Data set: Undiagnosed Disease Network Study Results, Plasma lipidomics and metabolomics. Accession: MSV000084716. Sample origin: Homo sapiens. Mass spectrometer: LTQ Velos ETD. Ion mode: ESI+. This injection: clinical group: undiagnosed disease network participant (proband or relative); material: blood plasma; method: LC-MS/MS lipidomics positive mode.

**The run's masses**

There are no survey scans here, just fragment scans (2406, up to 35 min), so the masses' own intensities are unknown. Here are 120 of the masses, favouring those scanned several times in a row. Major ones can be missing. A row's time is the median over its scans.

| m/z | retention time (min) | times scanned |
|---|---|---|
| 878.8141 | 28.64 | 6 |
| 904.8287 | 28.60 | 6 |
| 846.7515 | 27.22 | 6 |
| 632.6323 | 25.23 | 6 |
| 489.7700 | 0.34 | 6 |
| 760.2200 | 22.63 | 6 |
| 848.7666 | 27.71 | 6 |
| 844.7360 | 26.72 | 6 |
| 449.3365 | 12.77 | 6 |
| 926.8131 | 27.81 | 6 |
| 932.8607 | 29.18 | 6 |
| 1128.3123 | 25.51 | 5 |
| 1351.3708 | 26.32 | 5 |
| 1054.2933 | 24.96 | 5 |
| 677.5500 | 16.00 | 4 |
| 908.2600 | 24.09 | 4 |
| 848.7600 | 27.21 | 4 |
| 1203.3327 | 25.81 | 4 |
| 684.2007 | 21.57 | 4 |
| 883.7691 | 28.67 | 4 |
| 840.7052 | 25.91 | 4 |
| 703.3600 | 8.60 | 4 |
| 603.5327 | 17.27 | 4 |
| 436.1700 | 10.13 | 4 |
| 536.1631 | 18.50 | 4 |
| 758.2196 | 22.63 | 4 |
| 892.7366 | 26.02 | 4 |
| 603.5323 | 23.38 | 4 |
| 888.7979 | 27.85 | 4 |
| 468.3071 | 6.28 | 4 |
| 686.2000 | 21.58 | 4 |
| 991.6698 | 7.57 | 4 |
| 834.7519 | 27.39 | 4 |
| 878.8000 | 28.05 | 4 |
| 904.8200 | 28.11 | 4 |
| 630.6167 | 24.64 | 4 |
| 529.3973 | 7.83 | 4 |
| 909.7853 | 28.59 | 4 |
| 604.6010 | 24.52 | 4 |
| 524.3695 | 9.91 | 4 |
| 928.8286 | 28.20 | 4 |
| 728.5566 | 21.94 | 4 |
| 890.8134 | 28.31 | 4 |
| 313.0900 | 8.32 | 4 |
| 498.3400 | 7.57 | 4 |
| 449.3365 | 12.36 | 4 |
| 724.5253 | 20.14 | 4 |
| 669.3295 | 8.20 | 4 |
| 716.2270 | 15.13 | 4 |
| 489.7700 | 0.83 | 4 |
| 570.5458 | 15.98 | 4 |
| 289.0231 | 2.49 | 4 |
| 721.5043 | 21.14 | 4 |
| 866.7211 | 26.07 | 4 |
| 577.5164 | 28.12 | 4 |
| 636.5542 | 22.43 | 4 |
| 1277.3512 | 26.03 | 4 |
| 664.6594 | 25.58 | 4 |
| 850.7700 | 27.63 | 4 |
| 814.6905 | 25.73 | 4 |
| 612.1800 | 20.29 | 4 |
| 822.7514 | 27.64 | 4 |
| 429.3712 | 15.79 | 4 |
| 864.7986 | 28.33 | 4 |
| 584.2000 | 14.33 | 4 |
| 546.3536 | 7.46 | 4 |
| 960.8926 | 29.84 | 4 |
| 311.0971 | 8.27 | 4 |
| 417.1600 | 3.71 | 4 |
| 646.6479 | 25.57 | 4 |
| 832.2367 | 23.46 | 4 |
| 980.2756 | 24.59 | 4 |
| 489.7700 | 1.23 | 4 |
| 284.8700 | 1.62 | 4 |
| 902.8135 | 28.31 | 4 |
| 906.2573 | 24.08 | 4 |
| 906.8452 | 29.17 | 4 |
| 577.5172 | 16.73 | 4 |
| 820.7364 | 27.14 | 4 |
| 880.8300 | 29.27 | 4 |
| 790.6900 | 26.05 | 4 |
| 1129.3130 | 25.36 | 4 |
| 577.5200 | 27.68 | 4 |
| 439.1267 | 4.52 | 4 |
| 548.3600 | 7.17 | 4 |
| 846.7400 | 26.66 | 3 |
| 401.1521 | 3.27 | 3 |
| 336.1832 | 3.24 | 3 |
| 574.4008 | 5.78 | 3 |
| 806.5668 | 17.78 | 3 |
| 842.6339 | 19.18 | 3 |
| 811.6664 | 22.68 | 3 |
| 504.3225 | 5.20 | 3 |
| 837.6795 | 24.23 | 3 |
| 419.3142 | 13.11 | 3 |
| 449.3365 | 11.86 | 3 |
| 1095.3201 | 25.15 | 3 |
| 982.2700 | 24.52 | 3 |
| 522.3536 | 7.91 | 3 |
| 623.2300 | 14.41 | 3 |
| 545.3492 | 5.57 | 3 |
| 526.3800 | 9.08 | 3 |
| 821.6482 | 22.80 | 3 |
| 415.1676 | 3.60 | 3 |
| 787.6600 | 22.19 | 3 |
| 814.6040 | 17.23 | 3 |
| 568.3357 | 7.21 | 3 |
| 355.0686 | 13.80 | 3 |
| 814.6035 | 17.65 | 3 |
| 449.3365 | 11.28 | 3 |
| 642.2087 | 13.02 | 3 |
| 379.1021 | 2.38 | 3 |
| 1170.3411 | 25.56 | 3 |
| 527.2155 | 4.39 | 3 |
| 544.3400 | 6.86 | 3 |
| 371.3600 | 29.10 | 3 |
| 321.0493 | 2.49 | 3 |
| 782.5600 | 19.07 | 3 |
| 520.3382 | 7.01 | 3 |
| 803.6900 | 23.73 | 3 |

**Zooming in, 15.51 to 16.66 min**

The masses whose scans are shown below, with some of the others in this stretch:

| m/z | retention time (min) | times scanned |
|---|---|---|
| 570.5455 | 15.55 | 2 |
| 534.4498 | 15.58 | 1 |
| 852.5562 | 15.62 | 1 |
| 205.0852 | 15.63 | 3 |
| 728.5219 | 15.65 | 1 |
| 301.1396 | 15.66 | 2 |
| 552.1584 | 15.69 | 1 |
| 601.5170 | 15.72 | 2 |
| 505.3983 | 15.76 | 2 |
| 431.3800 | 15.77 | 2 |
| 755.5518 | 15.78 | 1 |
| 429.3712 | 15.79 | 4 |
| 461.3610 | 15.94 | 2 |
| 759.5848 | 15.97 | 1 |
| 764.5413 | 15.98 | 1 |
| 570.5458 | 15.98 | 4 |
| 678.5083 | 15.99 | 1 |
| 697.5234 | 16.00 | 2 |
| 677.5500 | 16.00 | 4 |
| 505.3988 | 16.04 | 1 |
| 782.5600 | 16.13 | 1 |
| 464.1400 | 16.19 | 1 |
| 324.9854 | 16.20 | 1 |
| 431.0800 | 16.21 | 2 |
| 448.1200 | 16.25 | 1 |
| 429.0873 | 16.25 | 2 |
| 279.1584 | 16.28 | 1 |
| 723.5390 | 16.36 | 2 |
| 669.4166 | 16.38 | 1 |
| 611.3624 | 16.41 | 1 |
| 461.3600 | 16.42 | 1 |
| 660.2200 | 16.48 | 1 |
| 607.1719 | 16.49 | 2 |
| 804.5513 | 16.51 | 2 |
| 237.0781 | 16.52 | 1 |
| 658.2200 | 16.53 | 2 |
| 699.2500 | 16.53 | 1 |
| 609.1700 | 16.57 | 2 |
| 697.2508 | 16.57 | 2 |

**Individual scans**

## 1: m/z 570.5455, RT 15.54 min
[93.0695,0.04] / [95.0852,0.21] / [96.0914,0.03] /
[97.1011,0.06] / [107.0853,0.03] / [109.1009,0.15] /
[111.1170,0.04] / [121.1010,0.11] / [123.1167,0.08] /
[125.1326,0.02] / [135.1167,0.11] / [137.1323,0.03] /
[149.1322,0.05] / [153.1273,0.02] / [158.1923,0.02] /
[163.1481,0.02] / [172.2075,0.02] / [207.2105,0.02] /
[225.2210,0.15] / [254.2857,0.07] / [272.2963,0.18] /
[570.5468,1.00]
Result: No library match. No formula scored well. By mass alone: 163.1481 C12H19+, 153.1273 C10H17O+, 149.1322 C11H17+, 137.1323 C10H17+, 135.1167 C10H15+, 125.1326 C9H17+, 123.1167 C9H15+, 121.1010 C9H13+, 111.1170 C8H15+, 109.1009 C8H13+, 107.0853 C8H11+, 97.1011 C7H13+, 95.0852 C7H11+, 93.0695 C7H9+.

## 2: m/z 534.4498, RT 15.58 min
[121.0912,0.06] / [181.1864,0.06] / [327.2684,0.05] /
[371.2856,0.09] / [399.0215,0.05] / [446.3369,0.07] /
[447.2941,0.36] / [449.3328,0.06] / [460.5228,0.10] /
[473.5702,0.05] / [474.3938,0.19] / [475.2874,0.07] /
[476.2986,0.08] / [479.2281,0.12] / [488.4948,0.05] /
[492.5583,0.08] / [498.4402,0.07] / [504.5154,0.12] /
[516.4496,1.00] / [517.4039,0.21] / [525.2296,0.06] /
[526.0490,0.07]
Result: Tentative composition C33H60NO4+. A better scan would help confirm this. Some main peaks are unassigned, so the spectrum may be mixed.

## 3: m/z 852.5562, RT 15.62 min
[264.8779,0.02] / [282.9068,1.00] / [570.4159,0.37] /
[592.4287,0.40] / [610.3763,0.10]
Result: Tentative composition C43H83NO13P+. Another ion of the same compound would help confirm this. Some main peaks are unassigned, so the spectrum may be mixed.

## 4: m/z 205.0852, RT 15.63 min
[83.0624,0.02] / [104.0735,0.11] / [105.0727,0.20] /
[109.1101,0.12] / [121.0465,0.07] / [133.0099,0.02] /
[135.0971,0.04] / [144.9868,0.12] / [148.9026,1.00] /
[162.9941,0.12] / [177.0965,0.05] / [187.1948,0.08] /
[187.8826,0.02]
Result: The ion is C12H13O3+. A better scan would help confirm this. Some main peaks are unassigned, so the spectrum may be mixed.

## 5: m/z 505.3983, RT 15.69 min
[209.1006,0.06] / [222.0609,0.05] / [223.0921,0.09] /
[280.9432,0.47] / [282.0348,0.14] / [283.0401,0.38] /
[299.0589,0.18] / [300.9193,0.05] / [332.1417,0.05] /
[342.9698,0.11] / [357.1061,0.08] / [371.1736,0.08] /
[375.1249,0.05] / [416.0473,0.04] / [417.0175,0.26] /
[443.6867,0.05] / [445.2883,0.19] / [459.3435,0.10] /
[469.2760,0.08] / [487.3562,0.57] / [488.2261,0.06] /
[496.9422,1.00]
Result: Tentative composition C30H53N2O4+. A better scan would help confirm this. Some main peaks are unassigned, so the spectrum may be mixed.

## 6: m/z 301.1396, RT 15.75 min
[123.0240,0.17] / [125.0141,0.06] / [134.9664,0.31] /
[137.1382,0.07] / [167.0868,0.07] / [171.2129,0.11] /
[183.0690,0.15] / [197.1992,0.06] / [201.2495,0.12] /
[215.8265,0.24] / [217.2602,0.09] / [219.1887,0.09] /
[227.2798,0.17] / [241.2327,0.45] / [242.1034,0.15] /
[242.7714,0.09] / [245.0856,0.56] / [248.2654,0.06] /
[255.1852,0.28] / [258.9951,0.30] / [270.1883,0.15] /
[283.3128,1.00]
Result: Tentative composition C16H22NaO4+. A better scan would help confirm this.

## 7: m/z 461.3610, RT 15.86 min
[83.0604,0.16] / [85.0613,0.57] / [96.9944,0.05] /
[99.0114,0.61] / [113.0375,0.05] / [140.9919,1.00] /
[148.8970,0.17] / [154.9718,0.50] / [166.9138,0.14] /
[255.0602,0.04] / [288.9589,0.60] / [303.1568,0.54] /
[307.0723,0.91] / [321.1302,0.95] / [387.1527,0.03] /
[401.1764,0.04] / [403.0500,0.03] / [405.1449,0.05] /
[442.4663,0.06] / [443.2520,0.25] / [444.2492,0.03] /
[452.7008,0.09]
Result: Tentative composition C29H49O4+. A better scan would help confirm this. Some main peaks are unassigned, so the spectrum may be mixed.

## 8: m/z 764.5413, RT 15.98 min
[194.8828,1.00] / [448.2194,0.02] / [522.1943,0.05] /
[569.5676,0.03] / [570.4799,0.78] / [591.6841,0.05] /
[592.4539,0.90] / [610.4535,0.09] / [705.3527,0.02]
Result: Tentative composition C40H79NO10P+. A better scan would help confirm this.

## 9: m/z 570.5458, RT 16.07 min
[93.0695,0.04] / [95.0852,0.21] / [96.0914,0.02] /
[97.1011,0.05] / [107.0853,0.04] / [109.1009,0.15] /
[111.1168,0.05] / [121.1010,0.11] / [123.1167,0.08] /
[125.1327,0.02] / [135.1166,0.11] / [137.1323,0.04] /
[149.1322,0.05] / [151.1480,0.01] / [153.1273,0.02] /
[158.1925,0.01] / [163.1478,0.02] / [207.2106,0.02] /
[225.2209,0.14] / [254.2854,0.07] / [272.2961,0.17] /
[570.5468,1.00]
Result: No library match. No formula scored well. By mass alone: 163.1478 C12H19+, 153.1273 C10H17O+, 151.1480 C11H19+, 149.1322 C11H17+, 137.1323 C10H17+, 135.1166 C10H15+, 125.1327 C9H17+, 123.1167 C9H15+, 121.1010 C9H13+, 111.1168 C8H15+, 109.1009 C8H13+, 107.0853 C8H11+, 97.1011 C7H13+, 95.0852 C7H11+, 93.0695 C7H9+.

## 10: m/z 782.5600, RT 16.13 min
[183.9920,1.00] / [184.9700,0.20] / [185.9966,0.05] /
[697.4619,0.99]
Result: Tentative composition C44H79NO8P+. What was isolated is the M+2 isotope of that ion.

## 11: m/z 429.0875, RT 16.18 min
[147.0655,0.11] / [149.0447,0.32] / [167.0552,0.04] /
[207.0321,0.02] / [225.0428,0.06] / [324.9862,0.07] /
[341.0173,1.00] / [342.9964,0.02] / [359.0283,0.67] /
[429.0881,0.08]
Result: Reads as siloxane background ion.

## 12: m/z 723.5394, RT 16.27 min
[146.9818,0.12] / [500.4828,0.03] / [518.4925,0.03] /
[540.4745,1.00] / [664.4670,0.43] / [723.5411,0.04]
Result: Tentatively the lipid SM 34:2;O2 (C39H77N2O6P, [M+Na]+).
Fragment ions:
146.9818: C2H5NaO4P+
664.4670: C36H68NNaO6P+
723.5411: C39H77N2NaO6P+ precursor

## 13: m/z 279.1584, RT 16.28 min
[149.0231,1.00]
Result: Ion C16H23O4+, likely [M+H]+ of C16H22O4; structure open.
Structure candidates for C16H22O4 [M+H]+, most likely first:
Dibutyl phthalate, CCCCOC(=O)c1ccccc1C(=O)OCCCC (0.27)
Diisobutyl phthalate, CC(C)COC(=O)c1ccccc1C(=O)OCC(C)C (0.06)
Octyl hydrogen phthalate, CCCCCCCCOC(=O)c1ccccc1C(=O)O (0.05)
something else (0.62)
Fragment ions:
149.0231: C8H5O3+

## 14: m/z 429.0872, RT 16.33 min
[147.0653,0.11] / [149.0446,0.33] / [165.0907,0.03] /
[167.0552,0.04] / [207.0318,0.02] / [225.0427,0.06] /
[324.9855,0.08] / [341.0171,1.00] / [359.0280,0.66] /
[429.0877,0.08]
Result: Reads as siloxane background ion.

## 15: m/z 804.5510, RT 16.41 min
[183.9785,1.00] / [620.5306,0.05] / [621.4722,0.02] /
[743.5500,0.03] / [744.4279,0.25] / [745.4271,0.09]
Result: Tentatively the lipid PC 38:7 (C46H78NO8P, [M+H]+). A better scan would help confirm this.

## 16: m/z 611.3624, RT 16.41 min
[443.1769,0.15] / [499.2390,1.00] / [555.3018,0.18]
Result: Tentative composition C40H52O3P+. Likely class: Benzene and substituted derivatives.
Structure candidates for C40H51O3P [M+H]+, most likely first:
CC(C)(C)c1ccc(OP(Oc2ccc(-c3ccccc3)cc2)Oc2ccc(C(C)(C)C)cc2C(C)(C)C)c(C(C)(C)C)c1 (in silico) (0.10)
something else (0.90)
Fragment ions:
443.1769: C28H28O3P+
499.2390: C32H36O3P+
555.3018: C36H44O3P+

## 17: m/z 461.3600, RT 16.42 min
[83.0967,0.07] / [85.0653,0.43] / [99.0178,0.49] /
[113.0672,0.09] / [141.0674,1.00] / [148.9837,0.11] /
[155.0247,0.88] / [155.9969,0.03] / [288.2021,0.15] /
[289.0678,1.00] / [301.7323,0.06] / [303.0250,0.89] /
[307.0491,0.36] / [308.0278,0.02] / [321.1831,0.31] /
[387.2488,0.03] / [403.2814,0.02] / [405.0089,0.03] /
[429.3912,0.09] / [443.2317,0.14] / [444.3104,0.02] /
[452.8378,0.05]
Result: Tentative composition C29H49O4+. A better scan would help confirm this. Some main peaks are unassigned, so the spectrum may be mixed.

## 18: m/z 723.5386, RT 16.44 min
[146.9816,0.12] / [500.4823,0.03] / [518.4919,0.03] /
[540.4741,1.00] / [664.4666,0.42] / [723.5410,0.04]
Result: Tentatively the lipid SM 34:2;O2 (C39H77N2O6P, [M+Na]+).
Fragment ions:
146.9816: C2H5NaO4P+
664.4666: C36H68NNaO6P+
723.5410: C39H77N2NaO6P+ precursor

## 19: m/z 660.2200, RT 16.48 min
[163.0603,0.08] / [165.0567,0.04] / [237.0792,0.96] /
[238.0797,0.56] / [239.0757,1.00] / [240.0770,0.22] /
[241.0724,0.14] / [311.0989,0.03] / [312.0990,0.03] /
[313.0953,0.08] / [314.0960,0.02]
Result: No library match. Ranked ion formulas (unconfirmed): C31H38N3O11S+ 0.14.

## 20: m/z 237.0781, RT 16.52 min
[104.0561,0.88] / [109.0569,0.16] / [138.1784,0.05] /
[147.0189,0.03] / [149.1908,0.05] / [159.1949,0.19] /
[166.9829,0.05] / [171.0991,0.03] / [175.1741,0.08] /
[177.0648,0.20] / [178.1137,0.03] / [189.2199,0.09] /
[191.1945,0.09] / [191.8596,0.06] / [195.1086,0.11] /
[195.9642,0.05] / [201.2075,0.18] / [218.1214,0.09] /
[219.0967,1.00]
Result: Tentative composition C12H14ClN2O+. A better scan would help confirm this. Some main peaks are unassigned, so the spectrum may be mixed.

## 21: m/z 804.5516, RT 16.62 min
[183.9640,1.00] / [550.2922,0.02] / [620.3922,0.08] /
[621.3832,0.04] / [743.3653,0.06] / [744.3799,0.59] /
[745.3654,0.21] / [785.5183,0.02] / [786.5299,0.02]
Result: Ion C46H79NO8P+, likely [M+H]+ of C46H78NO8P; structure open. Likely class: Glycerophospholipids. A better scan would help confirm this.
Fragment ions:
183.9640: C2H3NO7P+

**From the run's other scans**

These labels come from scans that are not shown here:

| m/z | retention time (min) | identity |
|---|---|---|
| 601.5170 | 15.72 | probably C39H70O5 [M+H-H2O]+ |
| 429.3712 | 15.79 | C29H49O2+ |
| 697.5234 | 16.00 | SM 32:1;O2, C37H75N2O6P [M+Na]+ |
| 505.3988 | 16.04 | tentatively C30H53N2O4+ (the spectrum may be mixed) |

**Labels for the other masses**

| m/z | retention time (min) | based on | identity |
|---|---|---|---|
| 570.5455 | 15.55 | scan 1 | no label |
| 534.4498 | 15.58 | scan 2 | tentatively C33H60NO4+ (the spectrum may be mixed) |
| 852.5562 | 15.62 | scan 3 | tentatively C43H83NO13P+ (the spectrum may be mixed) |
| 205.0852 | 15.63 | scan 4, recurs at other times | probably C12H13O3+ (the spectrum may be mixed) (perhaps background, or a peak's tail) |
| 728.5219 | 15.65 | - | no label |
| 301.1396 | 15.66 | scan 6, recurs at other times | tentatively C16H22NaO4+ (perhaps background, or a peak's tail) |
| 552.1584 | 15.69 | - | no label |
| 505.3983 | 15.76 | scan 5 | tentatively C30H53N2O4+ (the spectrum may be mixed) |
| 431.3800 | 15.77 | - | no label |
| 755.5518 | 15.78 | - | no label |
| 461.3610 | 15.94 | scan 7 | tentatively C29H49O4+ (the spectrum may be mixed) |
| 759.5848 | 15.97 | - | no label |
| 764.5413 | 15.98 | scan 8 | tentatively C40H79NO10P+ |
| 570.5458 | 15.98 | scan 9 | no label |
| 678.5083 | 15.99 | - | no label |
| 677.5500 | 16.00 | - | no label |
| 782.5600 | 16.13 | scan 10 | perhaps an isotope peak of C44H79NO8P+ |
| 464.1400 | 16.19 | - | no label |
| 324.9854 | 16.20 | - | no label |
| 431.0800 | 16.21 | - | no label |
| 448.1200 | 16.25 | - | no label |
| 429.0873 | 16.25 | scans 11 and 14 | probably a siloxane background ion |
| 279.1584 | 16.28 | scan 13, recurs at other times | probably C16H22O4 [M+H]+ (perhaps background, or a peak's tail) |
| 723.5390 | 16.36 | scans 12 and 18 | tentatively SM 34:2;O2, C39H77N2O6P [M+Na]+ |
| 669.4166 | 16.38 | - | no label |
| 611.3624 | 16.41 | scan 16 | tentatively C40H52O3P+ |
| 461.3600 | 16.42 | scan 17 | tentatively C29H49O4+ (the spectrum may be mixed) |
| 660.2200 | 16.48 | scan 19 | no label |
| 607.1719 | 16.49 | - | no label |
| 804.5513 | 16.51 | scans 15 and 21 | tentatively PC 38:7, C46H78NO8P [M+H]+ |
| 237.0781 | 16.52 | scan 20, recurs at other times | tentatively C12H14ClN2O+ (the spectrum may be mixed) (perhaps background, or a peak's tail) |
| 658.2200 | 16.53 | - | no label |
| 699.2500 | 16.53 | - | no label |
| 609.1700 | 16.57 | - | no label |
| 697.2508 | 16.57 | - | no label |